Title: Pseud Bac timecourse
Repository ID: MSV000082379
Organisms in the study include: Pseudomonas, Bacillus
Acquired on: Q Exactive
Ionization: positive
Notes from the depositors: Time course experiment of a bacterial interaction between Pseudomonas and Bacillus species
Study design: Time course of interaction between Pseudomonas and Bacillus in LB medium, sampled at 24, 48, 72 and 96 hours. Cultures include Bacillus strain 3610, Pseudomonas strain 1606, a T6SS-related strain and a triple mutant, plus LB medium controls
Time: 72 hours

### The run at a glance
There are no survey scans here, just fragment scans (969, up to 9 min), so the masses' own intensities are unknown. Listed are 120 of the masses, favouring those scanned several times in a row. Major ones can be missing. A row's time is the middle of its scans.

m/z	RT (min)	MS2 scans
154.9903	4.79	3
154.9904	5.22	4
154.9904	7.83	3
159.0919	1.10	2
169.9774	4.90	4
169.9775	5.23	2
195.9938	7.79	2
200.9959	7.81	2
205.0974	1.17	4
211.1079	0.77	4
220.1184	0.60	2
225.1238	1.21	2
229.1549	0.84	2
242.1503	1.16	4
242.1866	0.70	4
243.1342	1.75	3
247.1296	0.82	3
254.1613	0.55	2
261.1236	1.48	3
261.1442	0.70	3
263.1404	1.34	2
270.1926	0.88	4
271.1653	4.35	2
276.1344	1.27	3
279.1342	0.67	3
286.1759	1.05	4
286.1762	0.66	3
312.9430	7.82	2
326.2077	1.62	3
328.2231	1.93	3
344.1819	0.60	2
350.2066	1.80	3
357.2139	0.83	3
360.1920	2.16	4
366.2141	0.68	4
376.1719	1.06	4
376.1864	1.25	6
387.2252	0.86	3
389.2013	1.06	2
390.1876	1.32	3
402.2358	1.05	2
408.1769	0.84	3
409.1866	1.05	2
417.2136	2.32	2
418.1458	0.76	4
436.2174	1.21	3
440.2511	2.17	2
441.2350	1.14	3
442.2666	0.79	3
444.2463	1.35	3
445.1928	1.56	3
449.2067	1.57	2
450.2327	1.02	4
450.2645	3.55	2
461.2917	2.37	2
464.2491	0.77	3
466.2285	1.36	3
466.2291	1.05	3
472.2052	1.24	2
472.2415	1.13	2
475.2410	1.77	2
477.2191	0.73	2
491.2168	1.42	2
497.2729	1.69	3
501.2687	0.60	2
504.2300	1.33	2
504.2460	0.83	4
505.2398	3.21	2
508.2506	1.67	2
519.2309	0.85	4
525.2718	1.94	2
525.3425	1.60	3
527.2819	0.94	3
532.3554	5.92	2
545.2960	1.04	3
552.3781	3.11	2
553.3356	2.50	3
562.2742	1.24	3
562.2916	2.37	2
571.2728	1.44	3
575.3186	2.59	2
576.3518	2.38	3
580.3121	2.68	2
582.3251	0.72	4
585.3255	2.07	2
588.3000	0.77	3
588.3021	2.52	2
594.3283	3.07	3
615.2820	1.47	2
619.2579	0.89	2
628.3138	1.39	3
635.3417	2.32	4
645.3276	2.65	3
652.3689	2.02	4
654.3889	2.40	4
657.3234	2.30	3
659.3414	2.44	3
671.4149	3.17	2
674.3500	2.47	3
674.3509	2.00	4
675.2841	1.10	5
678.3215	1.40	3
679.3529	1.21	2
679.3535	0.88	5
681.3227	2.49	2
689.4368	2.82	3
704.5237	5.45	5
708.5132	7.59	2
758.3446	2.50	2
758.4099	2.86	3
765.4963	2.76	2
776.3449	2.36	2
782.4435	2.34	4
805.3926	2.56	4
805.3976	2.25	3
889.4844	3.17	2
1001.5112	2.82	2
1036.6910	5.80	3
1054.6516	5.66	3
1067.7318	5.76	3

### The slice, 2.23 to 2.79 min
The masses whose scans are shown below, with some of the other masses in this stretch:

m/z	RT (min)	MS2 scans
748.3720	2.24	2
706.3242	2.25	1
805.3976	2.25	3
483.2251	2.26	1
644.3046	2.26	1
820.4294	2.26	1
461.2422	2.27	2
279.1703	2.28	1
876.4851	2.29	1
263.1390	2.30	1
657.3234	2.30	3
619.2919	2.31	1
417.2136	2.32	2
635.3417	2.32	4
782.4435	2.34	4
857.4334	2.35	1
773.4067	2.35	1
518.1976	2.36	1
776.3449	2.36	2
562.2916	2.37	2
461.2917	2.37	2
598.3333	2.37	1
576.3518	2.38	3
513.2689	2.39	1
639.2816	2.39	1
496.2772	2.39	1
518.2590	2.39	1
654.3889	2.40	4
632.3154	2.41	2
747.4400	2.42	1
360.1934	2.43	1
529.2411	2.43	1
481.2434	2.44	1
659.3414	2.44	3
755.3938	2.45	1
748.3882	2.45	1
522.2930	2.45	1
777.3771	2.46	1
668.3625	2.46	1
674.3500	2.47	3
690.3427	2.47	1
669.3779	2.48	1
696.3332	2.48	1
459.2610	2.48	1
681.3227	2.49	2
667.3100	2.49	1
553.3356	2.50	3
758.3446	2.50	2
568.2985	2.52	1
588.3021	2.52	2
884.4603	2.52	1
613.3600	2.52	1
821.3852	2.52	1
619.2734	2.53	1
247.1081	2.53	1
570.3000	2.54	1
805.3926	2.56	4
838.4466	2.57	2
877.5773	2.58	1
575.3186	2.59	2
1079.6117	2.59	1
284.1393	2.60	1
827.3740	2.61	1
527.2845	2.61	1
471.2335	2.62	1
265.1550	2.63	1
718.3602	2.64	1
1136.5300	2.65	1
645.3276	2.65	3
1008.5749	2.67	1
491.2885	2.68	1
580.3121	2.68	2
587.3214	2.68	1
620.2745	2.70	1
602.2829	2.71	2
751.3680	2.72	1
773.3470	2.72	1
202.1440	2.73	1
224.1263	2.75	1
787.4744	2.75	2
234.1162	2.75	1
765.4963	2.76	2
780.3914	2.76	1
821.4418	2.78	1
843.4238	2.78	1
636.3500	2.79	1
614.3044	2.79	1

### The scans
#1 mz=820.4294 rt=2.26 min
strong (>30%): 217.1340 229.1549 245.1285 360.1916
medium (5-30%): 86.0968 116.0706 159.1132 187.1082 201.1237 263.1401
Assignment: Small ions: 159.1132 C7H15N2O2+, 116.0706 C5H10NO2+, 86.0968 C5H12N+. Often a marker: 86.0968 (leucine or isoleucine immonium); isomers are possible. No confident formula. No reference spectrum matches.

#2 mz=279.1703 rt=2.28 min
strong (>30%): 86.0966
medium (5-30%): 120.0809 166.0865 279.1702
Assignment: [M+H]+ of C15H22N2O3; a weak lead is H-Leu-Phe-OH, CC(C)CC(N)C(=O)NC(Cc1ccccc1)C(=O)O or something close to it. Class: Carboxylic acids and derivatives.
Fragment ions: 279.1702 precursor | 166.0865 C9H12NO2+ | 120.0809 C8H10N+ | 86.0966 C5H12N+

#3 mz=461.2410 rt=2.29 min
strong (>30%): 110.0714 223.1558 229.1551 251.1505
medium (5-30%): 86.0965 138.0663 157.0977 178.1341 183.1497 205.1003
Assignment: Small ions: 157.0977 C7H13N2O2+, 138.0663 C6H8N3O+, 110.0714 C5H8N3+, 86.0965 C5H12N+. Often a marker: 110.0714 (histidine immonium); isomers are possible. No confident formula. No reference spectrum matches.

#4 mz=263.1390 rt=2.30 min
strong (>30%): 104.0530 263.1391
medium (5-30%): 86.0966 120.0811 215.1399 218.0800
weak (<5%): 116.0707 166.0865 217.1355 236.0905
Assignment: The ion is C14H19N2O3+. May be an in-source fragment.

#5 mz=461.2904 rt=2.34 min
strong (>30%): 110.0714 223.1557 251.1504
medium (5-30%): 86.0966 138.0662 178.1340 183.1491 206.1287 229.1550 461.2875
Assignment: Small ions: 138.0662 C6H8N3O+, 110.0714 C5H8N3+, 86.0966 C5H12N+. Often a marker: 110.0714 (histidine immonium); isomers are possible. No confident formula. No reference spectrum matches.

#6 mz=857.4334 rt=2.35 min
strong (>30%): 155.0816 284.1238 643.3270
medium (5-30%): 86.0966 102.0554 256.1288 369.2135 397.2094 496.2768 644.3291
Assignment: Small ions: 155.0816 C7H11N2O2+, 102.0554 C4H8NO2+, 86.0966 C5H12N+. Often a marker: 86.0966 (leucine or isoleucine immonium); isomers are possible. No confident formula. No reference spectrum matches.

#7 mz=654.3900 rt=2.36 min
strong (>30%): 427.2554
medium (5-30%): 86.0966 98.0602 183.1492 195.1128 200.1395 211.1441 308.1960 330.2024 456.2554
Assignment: Small ions: 98.0602 C5H8NO+, 86.0966 C5H12N+. Often a marker: 86.0966 (leucine or isoleucine immonium); isomers are possible. No confident formula. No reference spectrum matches.

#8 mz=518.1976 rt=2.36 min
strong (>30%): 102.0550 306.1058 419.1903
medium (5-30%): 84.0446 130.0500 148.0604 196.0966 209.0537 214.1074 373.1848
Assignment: Small ions: 130.0500 C5H8NO3+, 102.0550 C4H8NO2+, 84.0446 C4H6NO+. Often a marker: 84.0446 (glutamate or glutamine fragment); isomers are possible. Ranked ion formulas (unconfirmed): C21H32N3O12+ 0.10. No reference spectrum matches.

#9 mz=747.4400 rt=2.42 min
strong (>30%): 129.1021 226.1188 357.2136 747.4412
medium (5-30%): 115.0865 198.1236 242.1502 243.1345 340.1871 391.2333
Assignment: [M+H]+ of C36H58N8O9; a weak lead is CC(C)CC(NC(=O)C(CCC(N)=O)NC(=O)C1CCCN1C(=O)C(NC(=O)C(CCCCN)NC(=O)C(N)Cc1ccc(O)cc1)C(C)C)C(=O)O or something close to it. Class: Carboxylic acids and derivatives.
Candidates for C36H58N8O9 [M+H]+, with the chance of each: CC(C)CC(NC(=O)C(CCC(N)=O)NC(=O)C1CCCN1C(=O)C(NC(=O)C(CCCCN)NC(=O)C(N)Cc1ccc(O)cc1)C(C)C)C(=O)O (21%) | other (79%)
Fragment ions: 747.4412 precursor | 242.1502 C11H20N3O3+ | 226.1188 C10H16N3O3+ | 198.1236 C9H16N3O2+ | 129.1021 C6H13N2O+ | 115.0865 C5H11N2O+

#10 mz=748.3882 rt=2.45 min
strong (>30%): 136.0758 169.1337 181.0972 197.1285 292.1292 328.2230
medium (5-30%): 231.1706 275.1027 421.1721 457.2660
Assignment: [M+H]+ of C35H53N7O11; a weak lead is CC(C)CC(NC(=O)C(NC(=O)C1CCCN1C(=O)C(CCC(=O)O)NC(=O)C(CCC(N)=O)NC(=O)C(N)Cc1ccc(O)cc1)C(C)C)C(=O)O or something close to it. Class: Carboxylic acids and derivatives.
Candidates for C35H53N7O11 [M+H]+, with the chance of each: CC(C)CC(NC(=O)C(NC(=O)C1CCCN1C(=O)C(CCC(=O)O)NC(=O)C(CCC(N)=O)NC(=O)C(N)Cc1ccc(O)cc1)C(C)C)C(=O)O (37%) | other (63%)
Fragment ions: 328.2230 C16H30N3O4+ | 292.1292 C14H18N3O4+ | 275.1027 C14H15N2O4+ | 231.1706 C11H23N2O3+ | 197.1285 C10H17N2O2+ | 181.0972 C9H13N2O2+ | 169.1337 C9H17N2O+ | 136.0758 C8H10NO+

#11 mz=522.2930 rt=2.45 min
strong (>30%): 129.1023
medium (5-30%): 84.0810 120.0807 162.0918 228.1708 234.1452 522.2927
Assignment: Ion formula probably C25H40N5O7+.
Candidates for C25H39N5O7 [M+H]+, with the chance of each: CC(C)C(NC(=O)C(N)CCC(=O)O)C(=O)NC(CCCCN)C(=O)NC(Cc1ccccc1)C(=O)O (15%) | CCCCC(NC(=O)C(N)CCCCN)C(=O)NC(Cc1ccccc1)C(=O)NC(CC(=O)O)C(=O)O (5%) | other (80%)
Fragment ions: 522.2927 precursor | 234.1452 C9H20N3O4+ | 228.1708 C11H22N3O2+ | 162.0918 C10H12NO+ | 129.1023 C6H13N2O+ | 120.0807 C8H10N+ | 84.0810 C5H10N+

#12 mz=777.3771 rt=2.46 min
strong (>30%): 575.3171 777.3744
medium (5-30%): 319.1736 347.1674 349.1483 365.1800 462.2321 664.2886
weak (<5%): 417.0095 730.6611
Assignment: Ion formula probably C33H54N8NaO12+.

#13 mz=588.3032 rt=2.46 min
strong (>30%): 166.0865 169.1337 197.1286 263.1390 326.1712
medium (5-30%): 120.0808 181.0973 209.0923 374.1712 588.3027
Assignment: [M+H]+ of C29H41N5O8; probably CC(C)C(NC(=O)C1CCCN1)C(=O)NC(CCC(=O)O)C(=O)N1CCCC1C(=O)NC(Cc1ccccc1)C(=O)O or a near isomer. Class: Polypeptides.
Fragment ions: 588.3027 precursor | 374.1712 C19H24N3O5+ | 326.1712 C15H24N3O5+ | 263.1390 C14H19N2O3+ | 209.0923 C10H13N2O3+ | 197.1286 C10H17N2O2+ | 181.0973 C9H13N2O2+ | 169.1337 C9H17N2O+ | 166.0865 C9H12NO2+ | 120.0808 C8H10N+

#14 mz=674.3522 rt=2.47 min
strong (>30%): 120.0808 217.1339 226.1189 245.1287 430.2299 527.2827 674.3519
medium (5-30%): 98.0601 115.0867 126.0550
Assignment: [M+H]+ of C32H47N7O9; probably CC(C)C(NC(=O)C(CO)NC(=O)C(CCC(N)=O)NC(=O)C1CCCN1C(=O)C1CCCN1C(=O)C(N)Cc1ccccc1)C(=O)O or a near isomer. Class: Polypeptides.
Fragment ions: 674.3519 precursor | 527.2827 C23H39N6O8+ | 430.2299 C18H32N5O7+ | 245.1287 C14H17N2O2+ | 226.1189 C10H16N3O3+ | 217.1339 C13H17N2O+ | 126.0550 C6H8NO2+ | 120.0808 C8H10N+ | 115.0867 C5H11N2O+ | 98.0601 C5H8NO+

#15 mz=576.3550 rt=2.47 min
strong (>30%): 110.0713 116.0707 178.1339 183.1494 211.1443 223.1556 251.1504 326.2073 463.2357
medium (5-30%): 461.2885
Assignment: Small ions: 116.0707 C5H10NO2+, 110.0713 C5H8N3+. Often a marker: 110.0713 (histidine immonium); isomers are possible. No confident formula. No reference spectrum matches.

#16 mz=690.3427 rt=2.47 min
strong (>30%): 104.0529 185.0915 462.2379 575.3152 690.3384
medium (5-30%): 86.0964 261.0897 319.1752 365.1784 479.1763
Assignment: Small ions: 86.0964 C5H12N+. Often a marker: 86.0964 (leucine or isoleucine immonium); isomers are possible. No confident formula. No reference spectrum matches.

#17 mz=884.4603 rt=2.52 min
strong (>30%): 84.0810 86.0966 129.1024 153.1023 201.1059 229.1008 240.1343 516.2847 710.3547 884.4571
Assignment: Small ions: 153.1023 C8H13N2O+, 129.1024 C6H13N2O+, 86.0966 C5H12N+, 84.0810 C5H10N+. Often a marker: 86.0966 (leucine or isoleucine immonium), 84.0810 (lysine or pipecolate immonium); isomers are possible. No confident formula. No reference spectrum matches.

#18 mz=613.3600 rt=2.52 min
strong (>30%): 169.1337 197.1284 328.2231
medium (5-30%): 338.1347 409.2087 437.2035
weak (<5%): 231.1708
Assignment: Small ions: 169.1337 C9H17N2O+. Ranked ion formulas (unconfirmed): C33H49N4O7+ 0.31. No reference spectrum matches.

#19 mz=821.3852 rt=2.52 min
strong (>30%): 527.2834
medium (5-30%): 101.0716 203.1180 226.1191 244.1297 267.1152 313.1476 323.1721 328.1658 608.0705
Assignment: Small ions: 101.0716 C4H9N2O+. No confident formula. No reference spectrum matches.

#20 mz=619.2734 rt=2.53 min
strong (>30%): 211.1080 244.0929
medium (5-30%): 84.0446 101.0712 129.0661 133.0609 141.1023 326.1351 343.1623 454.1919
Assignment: Small ions: 141.1023 C7H13N2O+, 129.0661 C5H9N2O2+, 101.0712 C4H9N2O+, 84.0446 C4H6NO+. Often a marker: 84.0446 (glutamate or glutamine fragment); isomers are possible. No confident formula. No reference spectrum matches.

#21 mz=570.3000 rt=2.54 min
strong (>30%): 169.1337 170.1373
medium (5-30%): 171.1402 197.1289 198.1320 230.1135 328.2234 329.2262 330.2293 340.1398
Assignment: Small ions: 169.1337 C9H17N2O+. No confident formula. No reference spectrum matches.

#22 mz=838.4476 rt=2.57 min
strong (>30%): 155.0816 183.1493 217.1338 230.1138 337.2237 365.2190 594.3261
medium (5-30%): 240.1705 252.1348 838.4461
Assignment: Likely formula C41H59N9O10 ([M+H]+, ion C41H60N9O10+). Class: Peptidomimetics.
Candidates for C41H59N9O10 [M+H]+, with the chance of each: CCC(C)C(NC(=O)C1CCCN1C(=O)CNC(=O)C1CCCN1C(=O)C(Cc1ccccc1)NC(=O)C1CCCN1)C(=O)N1CCCC1C(=O)NC(CC(N)=O)C(=O)O (45%) | CC(C)CC(NC(=O)C1CCCN1C(=O)CNC(=O)C1CCCN1C(=O)C(Cc1ccccc1)NC(=O)C1CCCN1)C(=O)N1CCCC1C(=O)NC(CC(N)=O)C(=O)O (in silico) (4%) | other (51%)
Fragment ions: 838.4461 precursor | 252.1348 C12H18N3O3+ | 240.1705 C12H22N3O2+ | 230.1138 C9H16N3O4+ | 217.1338 C13H17N2O+ | 183.1493 C10H19N2O+ | 155.0816 C7H11N2O2+

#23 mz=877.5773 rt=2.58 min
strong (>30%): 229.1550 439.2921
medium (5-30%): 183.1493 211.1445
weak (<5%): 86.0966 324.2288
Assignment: The ion is C44H77N8O10+.
Candidates for C22H38N4O5 [2M+H]+, with the chance of each: CC(C)CC(N)C(=O)N1CCCC1C(=O)NC(CC(C)C)C(=O)N1CCCC1C(=O)O (in silico) (6%) | CCC(C)C(N)C(=O)N1CCCC1C(=O)NC(CC(C)C)C(=O)N1CCCC1C(=O)O (in silico) (4%) | CC(C)CC(N)C(=O)N1CCCC1C(=O)OC(=O)C1CCCN1C(=O)C(N)CC(C)C (4%) | other (86%)
Fragment ions: 324.2288 C17H30N3O3+ | 229.1550 C11H21N2O3+ | 211.1445 C11H19N2O2+ | 183.1493 C10H19N2O+ | 86.0966 C5H12N+

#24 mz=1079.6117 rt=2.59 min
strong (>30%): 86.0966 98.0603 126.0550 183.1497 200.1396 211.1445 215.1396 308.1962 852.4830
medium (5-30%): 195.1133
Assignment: [M+H]+ of C49H82N12O15; a weak lead is CCC(C)C(NC(=O)C(N)CC(N)=O)C(=O)N1CCCC1C(=O)N1CCCC1C(=O)NC(CC(C)C)C(=O)NC(C(=O)NC(CCC(N)=O)C(=O)NC(C(=O)N1CCCC1C(=O)NC(C(=O)O)C(C)C)C(C)O)C(C)O or something close to it.
Candidates for C49H82N12O15 [M+H]+, with the chance of each: CCC(C)C(NC(=O)C(N)CC(N)=O)C(=O)N1CCCC1C(=O)N1CCCC1C(=O)NC(CC(C)C)C(=O)NC(C(=O)NC(CCC(N)=O)C(=O)NC(C(=O)N1CCCC1C(=O)NC(C(=O)O)C(C)C)C(C)O)C(C)O (29%) | other (71%)
Fragment ions: 308.1962 C16H26N3O3+ | 215.1396 C10H19N2O3+ | 211.1445 C11H19N2O2+ | 200.1396 C9H18N3O2+ | 195.1133 C10H15N2O2+ | 183.1497 C10H19N2O+ | 126.0550 C6H8NO2+ | 98.0603 C5H8NO+ | 86.0966 C5H12N+

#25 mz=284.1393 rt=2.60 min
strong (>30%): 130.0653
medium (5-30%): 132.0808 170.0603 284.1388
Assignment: cyclo(L-Trp-L-Pro), C16H17N3O2, [M+H]+, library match (level 2). SMILES O=C1NC(Cc2c[nH]c3ccccc23)C(=O)N2CCCC12 A positional isomer or stereoisomer could give the same spectrum. Class: Organic acids and derivatives / Carboxylic acids and derivatives.
Fragment ions: 284.1388 precursor | 170.0603 C11H8NO+ | 132.0808 C9H10N+ from *Cc1c[nH]c2ccccc12 | 130.0653 C9H8N+ indolylmethyl (quinolinium)

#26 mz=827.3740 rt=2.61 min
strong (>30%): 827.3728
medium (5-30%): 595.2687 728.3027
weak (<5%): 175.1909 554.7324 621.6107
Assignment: Likely formula C37H56N8O10S ([M+Na]+, ion C37H56N8NaO10S+). This ion alone may not settle the call.
Fragment ions: 827.3728 precursor | 728.3027 C32H47N7NaO9S+ loss of C5H9NO | 175.1909 C8H23N4+

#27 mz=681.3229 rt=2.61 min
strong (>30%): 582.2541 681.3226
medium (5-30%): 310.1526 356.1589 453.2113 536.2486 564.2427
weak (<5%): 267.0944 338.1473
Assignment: Likely formula C32H46N6O9 ([M+Na]+, ion C32H46N6NaO9+).
Fragment ions: 681.3226 precursor | 564.2427 C27H35N5NaO7+ | 356.1589 C17H23N3NaO4+ | 310.1526 C16H21N3NaO2+

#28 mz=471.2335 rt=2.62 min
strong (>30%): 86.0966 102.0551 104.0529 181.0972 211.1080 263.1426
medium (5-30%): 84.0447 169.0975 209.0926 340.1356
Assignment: Small ions: 169.0975 C8H13N2O2+, 102.0551 C4H8NO2+, 86.0966 C5H12N+, 84.0447 C4H6NO+. Often a marker: 86.0966 (leucine or isoleucine immonium), 84.0447 (glutamate or glutamine fragment); isomers are possible. No confident formula. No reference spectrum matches.

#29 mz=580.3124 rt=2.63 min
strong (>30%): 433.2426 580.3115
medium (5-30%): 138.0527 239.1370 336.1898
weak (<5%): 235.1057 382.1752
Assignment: [M+Na]+ of C29H43N5O6; probably CC(C)C(N)C(=O)NC(C(=O)N1CCCC1C(=O)N1CCCC1C(=O)NC(Cc1ccccc1)C(=O)O)C(C)C or a near isomer. Class: Polypeptides.
Fragment ions: 580.3115 precursor | 433.2426 C20H34N4NaO5+ | 336.1898 C15H27N3NaO4+ | 239.1370 C10H20N2NaO3+ | 235.1057 C10H16N2NaO3+ | 138.0527 C5H9NNaO2+

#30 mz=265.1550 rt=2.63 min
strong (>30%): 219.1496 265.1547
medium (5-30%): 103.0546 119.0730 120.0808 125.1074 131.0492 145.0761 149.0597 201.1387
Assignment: Likely formula C14H20N2O3 ([M+H]+, ion C14H21N2O3+). Class: Carboxylic acids and derivatives.
Fragment ions: 265.1547 precursor | 219.1496 C13H19N2O+ loss of CH2O2 | 201.1387 C13H17N2+ loss of CH2O2 + H2O | 149.0597 C9H9O2+ | 145.0761 C9H9N2+ | 131.0492 C9H7O+ | 125.1074 C7H13N2+ | 120.0808 C8H10N+ | 119.0730 C8H9N+• | 103.0546 C8H7+

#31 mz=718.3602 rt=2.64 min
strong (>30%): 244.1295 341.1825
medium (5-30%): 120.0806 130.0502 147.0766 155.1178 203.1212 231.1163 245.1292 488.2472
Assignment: [M+H]+ of C34H51N7O8S; a weak lead is CSCCC(NC(=O)C(N)C(C)C)C(=O)NC(Cc1ccccc1)C(=O)N1CCCC1C(=O)N1CCCC1C(=O)NC(CCC(N)=O)C(=O)O or something close to it. Class: Polypeptides.
Fragment ions: 341.1825 C15H25N4O5+ | 245.1292 C14H17N2O2+ | 244.1295 C10H18N3O4+ | 203.1212 C9H19N2OS+ | 155.1178 C8H15N2O+ | 147.0766 C5H11N2O3+ | 130.0502 C5H8NO3+ | 120.0806 C8H10N+

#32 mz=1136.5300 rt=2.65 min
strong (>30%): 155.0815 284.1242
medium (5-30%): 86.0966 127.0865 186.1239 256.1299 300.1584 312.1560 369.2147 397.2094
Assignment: Small ions: 155.0815 C7H11N2O2+, 127.0865 C6H11N2O+, 86.0966 C5H12N+. Often a marker: 86.0966 (leucine or isoleucine immonium); isomers are possible. No confident formula. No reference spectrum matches.

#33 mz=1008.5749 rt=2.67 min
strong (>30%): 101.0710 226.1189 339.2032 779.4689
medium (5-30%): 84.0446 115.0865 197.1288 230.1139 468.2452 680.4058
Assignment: [M+H]+ of C46H77N11O14; a weak lead is CCC(C)C(NC(=O)C(CCC(=O)O)NC(=O)C(CC(C)C)NC(=O)C(CCC(N)=O)NC(=O)C1CCCN1C(=O)C(N)C(C)C)C(=O)NC(C(=O)N1CCCC1C(=O)NC(CC(N)=O)C(=O)O)C(C)C or something close to it.
Candidates for C46H77N11O14 [M+H]+, with the chance of each: CCC(C)C(NC(=O)C(CCC(=O)O)NC(=O)C(CC(C)C)NC(=O)C(CCC(N)=O)NC(=O)C1CCCN1C(=O)C(N)C(C)C)C(=O)NC(C(=O)N1CCCC1C(=O)NC(CC(N)=O)C(=O)O)C(C)C (24%) | other (76%)
Fragment ions: 230.1139 C9H16N3O4+ | 226.1189 C10H16N3O3+ | 197.1288 C10H17N2O2+ | 115.0865 C5H11N2O+ | 101.0710 C4H9N2O+ | 84.0446 C4H6NO+

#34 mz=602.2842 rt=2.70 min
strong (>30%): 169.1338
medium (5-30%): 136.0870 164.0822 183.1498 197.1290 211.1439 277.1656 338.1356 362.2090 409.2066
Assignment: Likely formula C29H39N5O9 ([M+H]+, ion C29H40N5O9+).
Candidates for C29H39N5O9 [M+H]+, with the chance of each: CC(C)C(NC(=O)C1CCCN1C(=O)C(CCC(=O)O)NC(=O)C1CCC(=O)N1)C(=O)NC(Cc1ccccc1)C(=O)O (in silico) (20%) | other (80%)
Fragment ions: 338.1356 C15H20N3O6+ | 211.1439 C11H19N2O2+ | 197.1290 C10H17N2O2+ | 183.1498 C10H19N2O+ | 169.1338 C9H17N2O+ | 164.0822 C8H10N3O+ | 136.0870 C7H10N3+

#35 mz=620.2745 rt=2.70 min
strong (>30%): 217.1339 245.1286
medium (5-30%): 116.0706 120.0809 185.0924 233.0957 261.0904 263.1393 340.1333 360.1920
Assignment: Likely formula C29H41N5O8S ([M+H]+, ion C29H42N5O8S+). Class: Polypeptides.
Candidates for C29H41N5O8S [M+H]+, with the chance of each: CSCCC(NC(=O)C(N)CCC(=O)O)C(=O)N1CCCC1C(=O)NC(Cc1ccccc1)C(=O)N1CCCC1C(=O)O (in silico) (23%) | other (77%)
Fragment ions: 263.1393 C14H19N2O3+ | 245.1286 C14H17N2O2+ | 217.1339 C13H17N2O+ | 185.0924 C8H13N2O3+ | 120.0809 C8H10N+ | 116.0706 C5H10NO2+

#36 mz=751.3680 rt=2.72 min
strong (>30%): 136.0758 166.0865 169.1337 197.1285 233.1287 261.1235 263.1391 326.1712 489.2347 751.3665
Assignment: [M+H]+ of C38H50N6O10; probably CC(C)C(NC(=O)C1CCCN1C(=O)C(N)Cc1ccc(O)cc1)C(=O)NC(CCC(=O)O)C(=O)N1CCCC1C(=O)NC(Cc1ccccc1)C(=O)O or a near isomer. Class: Carboxylic acids and derivatives.
Fragment ions: 751.3665 precursor | 489.2347 C24H33N4O7+ | 326.1712 C15H24N3O5+ | 263.1391 C14H19N2O3+ | 261.1235 C14H17N2O3+ | 233.1287 C13H17N2O2+ | 197.1285 C10H17N2O2+ | 169.1337 C9H17N2O+ | 166.0865 C9H12NO2+ | 136.0758 C8H10NO+

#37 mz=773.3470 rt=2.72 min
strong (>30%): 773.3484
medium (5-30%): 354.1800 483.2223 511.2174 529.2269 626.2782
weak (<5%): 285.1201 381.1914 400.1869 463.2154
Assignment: Elutes with scan 36, and together they fit one molecule, C38H50N6O10, as [M+H]+ there and [M+Na]+ here. [M+Na]+ of C38H50N6O10; a weak lead is CC(C)C(NC(=O)C1CCCN1C(=O)C(N)Cc1ccc(O)cc1)C(=O)NC(CCC(=O)O)C(=O)N1CCCC1C(=O)NC(Cc1ccccc1)C(=O)O or something close to it.
Fragment ions: 773.3484 precursor | 626.2782 C29H41N5NaO9+ | 400.1869 C21H26N3O5+

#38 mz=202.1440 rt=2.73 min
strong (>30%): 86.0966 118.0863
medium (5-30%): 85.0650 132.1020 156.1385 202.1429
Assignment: Likely formula C10H19NO3 ([M+H]+, ion C10H20NO3+). Class: Carboxylic acids and derivatives.
Fragment ions: 202.1429 precursor | 156.1385 C9H18NO+ loss of CH2O2 | 132.1020 C6H14NO2+ loss of C4H6O | 118.0863 C5H12NO2+ loss of C5H8O | 86.0966 C5H12N+ | 85.0650 C5H9O+

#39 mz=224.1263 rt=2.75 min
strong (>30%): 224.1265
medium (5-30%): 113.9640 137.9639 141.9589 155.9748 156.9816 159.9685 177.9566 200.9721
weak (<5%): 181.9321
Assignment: Appears at about the same time as scan 38, and the two masses fit one molecule, C10H19NO3, as [M+H]+ there and [M+Na]+ here. The ion is then C10H19NNaO3+.

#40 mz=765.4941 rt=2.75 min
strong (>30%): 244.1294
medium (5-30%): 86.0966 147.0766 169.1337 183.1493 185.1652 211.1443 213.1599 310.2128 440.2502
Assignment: Small ions: 169.1337 C9H17N2O+, 147.0766 C5H11N2O3+, 86.0966 C5H12N+. No confident formula. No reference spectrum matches.

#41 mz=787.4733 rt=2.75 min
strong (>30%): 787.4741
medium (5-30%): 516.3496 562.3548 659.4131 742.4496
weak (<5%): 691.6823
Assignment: Ion formula probably C37H64N8NaO9+. This ion alone may not settle the call.
Fragment ions: 787.4741 precursor | 742.4496 C36H61N7NaO8+ loss of CH3NO

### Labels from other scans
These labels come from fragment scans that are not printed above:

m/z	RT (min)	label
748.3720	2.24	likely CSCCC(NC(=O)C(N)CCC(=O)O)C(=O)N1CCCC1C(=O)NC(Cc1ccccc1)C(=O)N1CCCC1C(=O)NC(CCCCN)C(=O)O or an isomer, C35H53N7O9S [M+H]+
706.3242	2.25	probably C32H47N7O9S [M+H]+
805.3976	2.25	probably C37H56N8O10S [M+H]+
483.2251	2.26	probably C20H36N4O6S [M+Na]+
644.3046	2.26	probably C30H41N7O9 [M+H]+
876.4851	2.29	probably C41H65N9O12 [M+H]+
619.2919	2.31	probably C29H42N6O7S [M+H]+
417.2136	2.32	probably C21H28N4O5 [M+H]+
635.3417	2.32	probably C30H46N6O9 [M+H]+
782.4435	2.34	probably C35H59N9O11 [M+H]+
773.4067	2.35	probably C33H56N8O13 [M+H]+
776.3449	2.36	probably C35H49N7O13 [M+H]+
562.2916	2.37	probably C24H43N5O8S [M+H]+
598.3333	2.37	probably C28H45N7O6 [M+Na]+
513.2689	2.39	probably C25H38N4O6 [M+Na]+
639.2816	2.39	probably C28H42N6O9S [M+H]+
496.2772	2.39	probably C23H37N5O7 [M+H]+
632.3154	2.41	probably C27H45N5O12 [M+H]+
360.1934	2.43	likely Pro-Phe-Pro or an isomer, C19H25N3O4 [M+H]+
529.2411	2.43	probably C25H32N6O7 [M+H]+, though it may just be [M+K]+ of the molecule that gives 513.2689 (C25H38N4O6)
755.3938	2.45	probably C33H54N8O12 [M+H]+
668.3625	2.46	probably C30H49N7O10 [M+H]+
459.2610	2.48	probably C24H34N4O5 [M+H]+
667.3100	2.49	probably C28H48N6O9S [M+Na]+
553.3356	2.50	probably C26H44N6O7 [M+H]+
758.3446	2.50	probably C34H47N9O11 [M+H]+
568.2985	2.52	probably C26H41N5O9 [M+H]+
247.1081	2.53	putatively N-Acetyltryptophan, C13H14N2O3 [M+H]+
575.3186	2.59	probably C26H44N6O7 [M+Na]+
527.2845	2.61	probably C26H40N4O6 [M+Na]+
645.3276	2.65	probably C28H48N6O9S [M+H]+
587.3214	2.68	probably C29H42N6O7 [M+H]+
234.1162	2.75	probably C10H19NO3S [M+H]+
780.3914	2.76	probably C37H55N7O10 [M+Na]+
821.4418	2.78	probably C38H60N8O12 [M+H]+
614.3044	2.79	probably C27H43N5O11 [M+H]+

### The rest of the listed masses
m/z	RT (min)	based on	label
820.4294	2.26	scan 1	not assigned
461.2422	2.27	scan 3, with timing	probably [M+H]+ of the molecule that gives 483.2251 (C20H36N4O6S)
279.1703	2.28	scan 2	tentatively H-Leu-Phe-OH or an isomer, C15H22N2O3 [M+H]+
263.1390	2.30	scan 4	probably C14H19N2O3+
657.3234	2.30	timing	probably [M+Na]+ of the molecule that gives 635.3417 (C30H46N6O9)
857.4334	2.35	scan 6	not assigned
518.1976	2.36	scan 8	not assigned
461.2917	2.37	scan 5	not assigned
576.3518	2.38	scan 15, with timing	probably [M+H]+ of the molecule that gives 598.3333 (C28H45N7O6)
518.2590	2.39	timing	probably [M+Na]+ of the molecule that gives 496.2772 (C23H37N5O7)
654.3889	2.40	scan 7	not assigned
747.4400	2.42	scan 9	tentatively CC(C)CC(NC(=O)C(CCC(N)=O)NC(=O)C1CCCN1C(=O)C(NC(=O)C(CCCCN)NC(=O)C(N)Cc1ccc(O)cc1)C(C)C)C(=O)O or an isomer, C36H58N8O9 [M+H]+
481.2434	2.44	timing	probably [M+Na]+ of the molecule that gives 459.2610 (C24H34N4O5)
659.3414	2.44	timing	probably [M+H]+ of the molecule that gives 681.3227 (C32H46N6O9)
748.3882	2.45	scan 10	tentatively CC(C)CC(NC(=O)C(NC(=O)C1CCCN1C(=O)C(CCC(=O)O)NC(=O)C(CCC(N)=O)NC(=O)C(N)Cc1ccc(O)cc1)C(C)C)C(=O)O or an isomer, C35H53N7O11 [M+H]+
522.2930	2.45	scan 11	tentatively C25H40N5O7+
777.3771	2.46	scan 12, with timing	probably [M+Na]+ of the molecule that gives 755.3938 (C33H54N8O12)
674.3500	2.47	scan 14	likely CC(C)C(NC(=O)C(CO)NC(=O)C(CCC(N)=O)NC(=O)C1CCCN1C(=O)C1CCCN1C(=O)C(N)Cc1ccccc1)C(=O)O or an isomer, C32H47N7O9 [M+H]+
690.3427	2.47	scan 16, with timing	probably [M+Na]+ of the molecule that gives 668.3625 (C30H49N7O10)
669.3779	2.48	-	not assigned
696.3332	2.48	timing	probably [M+Na]+ of the molecule that gives 674.3500 (C32H47N7O9)
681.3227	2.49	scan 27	probably C32H46N6O9 [M+Na]+
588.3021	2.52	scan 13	likely CC(C)C(NC(=O)C1CCCN1)C(=O)NC(CCC(=O)O)C(=O)N1CCCC1C(=O)NC(Cc1ccccc1)C(=O)O or an isomer, C29H41N5O8 [M+H]+
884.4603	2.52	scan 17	not assigned
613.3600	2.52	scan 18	not assigned
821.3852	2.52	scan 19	not assigned
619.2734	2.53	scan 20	not assigned
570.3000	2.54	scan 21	not assigned
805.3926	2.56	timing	probably [M+H]+ of the molecule that gives 827.3740 (C37H56N8O10S)
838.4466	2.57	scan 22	probably C41H59N9O10 [M+H]+
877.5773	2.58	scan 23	C44H77N8O10+
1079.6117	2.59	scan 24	tentatively CCC(C)C(NC(=O)C(N)CC(N)=O)C(=O)N1CCCC1C(=O)N1CCCC1C(=O)NC(CC(C)C)C(=O)NC(C(=O)NC(CCC(N)=O)C(=O)NC(C(=O)N1CCCC1C(=O)NC(C(=O)O)C(C)C)C(C)O)C(C)O or an isomer, C49H82N12O15 [M+H]+
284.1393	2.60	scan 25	putatively cyclo(L-Trp-L-Pro), C16H17N3O2 [M+H]+
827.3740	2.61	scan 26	probably C37H56N8O10S [M+Na]+
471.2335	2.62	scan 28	not assigned
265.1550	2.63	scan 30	probably C14H20N2O3 [M+H]+
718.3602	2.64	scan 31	tentatively CSCCC(NC(=O)C(N)C(C)C)C(=O)NC(Cc1ccccc1)C(=O)N1CCCC1C(=O)N1CCCC1C(=O)NC(CCC(N)=O)C(=O)O or an isomer, C34H51N7O8S [M+H]+
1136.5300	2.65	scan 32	not assigned
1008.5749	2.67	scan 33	tentatively CCC(C)C(NC(=O)C(CCC(=O)O)NC(=O)C(CC(C)C)NC(=O)C(CCC(N)=O)NC(=O)C1CCCN1C(=O)C(N)C(C)C)C(=O)NC(C(=O)N1CCCC1C(=O)NC(CC(N)=O)C(=O)O)C(C)C or an isomer, C46H77N11O14 [M+H]+
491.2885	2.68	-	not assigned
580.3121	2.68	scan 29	likely CC(C)C(N)C(=O)NC(C(=O)N1CCCC1C(=O)N1CCCC1C(=O)NC(Cc1ccccc1)C(=O)O)C(C)C or an isomer, C29H43N5O6 [M+Na]+
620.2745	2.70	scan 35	probably C29H41N5O8S [M+H]+
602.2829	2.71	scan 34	probably C29H39N5O9 [M+H]+
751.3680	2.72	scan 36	likely CC(C)C(NC(=O)C1CCCN1C(=O)C(N)Cc1ccc(O)cc1)C(=O)NC(CCC(=O)O)C(=O)N1CCCC1C(=O)NC(Cc1ccccc1)C(=O)O or an isomer, C38H50N6O10 [M+H]+
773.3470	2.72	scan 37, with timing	probably [M+Na]+ of the molecule that gives 751.3680 (C38H50N6O10)
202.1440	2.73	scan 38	probably C10H19NO3 [M+H]+
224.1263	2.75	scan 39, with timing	probably [M+Na]+ of the molecule that gives 202.1440 (C10H19NO3)
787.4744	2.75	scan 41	tentatively C37H64N8NaO9+
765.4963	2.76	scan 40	not assigned
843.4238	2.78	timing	probably [M+Na]+ of the molecule that gives 821.4418 (C38H60N8O12)
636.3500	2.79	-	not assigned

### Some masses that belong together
- At 2.26 min, 2 masses probably come from one molecule, C20H36N4O6S: 483.2251 [M+Na]+ and 461.2422 [M+H]+.
- At 2.32 min, 2 masses probably come from one molecule, C30H46N6O9: 635.3417 [M+H]+ and 657.3234 [M+Na]+.
- At 2.37 min, 2 masses probably come from one molecule, C28H45N7O6: 598.3333 [M+Na]+ and 576.3518 [M+H]+.
- At 2.39 min, 2 masses probably come from one molecule, C23H37N5O7: 496.2772 [M+H]+ and 518.2590 [M+Na]+.
- At 2.45 min, 2 masses probably come from one molecule, C33H54N8O12: 755.3938 [M+H]+ and 777.3771 [M+Na]+.
- At 2.46 min, 2 masses probably come from one molecule, C30H49N7O10: 668.3625 [M+H]+ and 690.3427 [M+Na]+.
- At 2.47 min, 2 masses probably come from one molecule, likely CC(C)C(NC(=O)C(CO)NC(=O)C(CCC(N)=O)NC(=O)C1CCCN1C(=O)C1CCCN1C(=O)C(N)Cc1ccccc1)C(=O)O or an isomer (C32H47N7O9): 674.3500 [M+H]+ and 696.3332 [M+Na]+.
- At 2.48 min, 2 masses probably come from one molecule, C24H34N4O5: 459.2610 [M+H]+ and 481.2434 [M+Na]+.
- At 2.49 min, 2 masses probably come from one molecule, C32H46N6O9: 681.3227 [M+Na]+ and 659.3414 [M+H]+.
- At 2.61 min, 2 masses probably come from one molecule, C37H56N8O10S: 827.3740 [M+Na]+ and 805.3926 [M+H]+.
- At 2.72 min, 2 masses probably come from one molecule, likely CC(C)C(NC(=O)C1CCCN1C(=O)C(N)Cc1ccc(O)cc1)C(=O)NC(CCC(=O)O)C(=O)N1CCCC1C(=O)NC(Cc1ccccc1)C(=O)O or an isomer (C38H50N6O10): 751.3680 [M+H]+ and 773.3470 [M+Na]+.
- At 2.73 min, 2 masses probably come from one molecule, C10H19NO3: 202.1440 [M+H]+ and 224.1263 [M+Na]+.
- At 2.78 min, 2 masses probably come from one molecule, C38H60N8O12: 821.4418 [M+H]+ and 843.4238 [M+Na]+.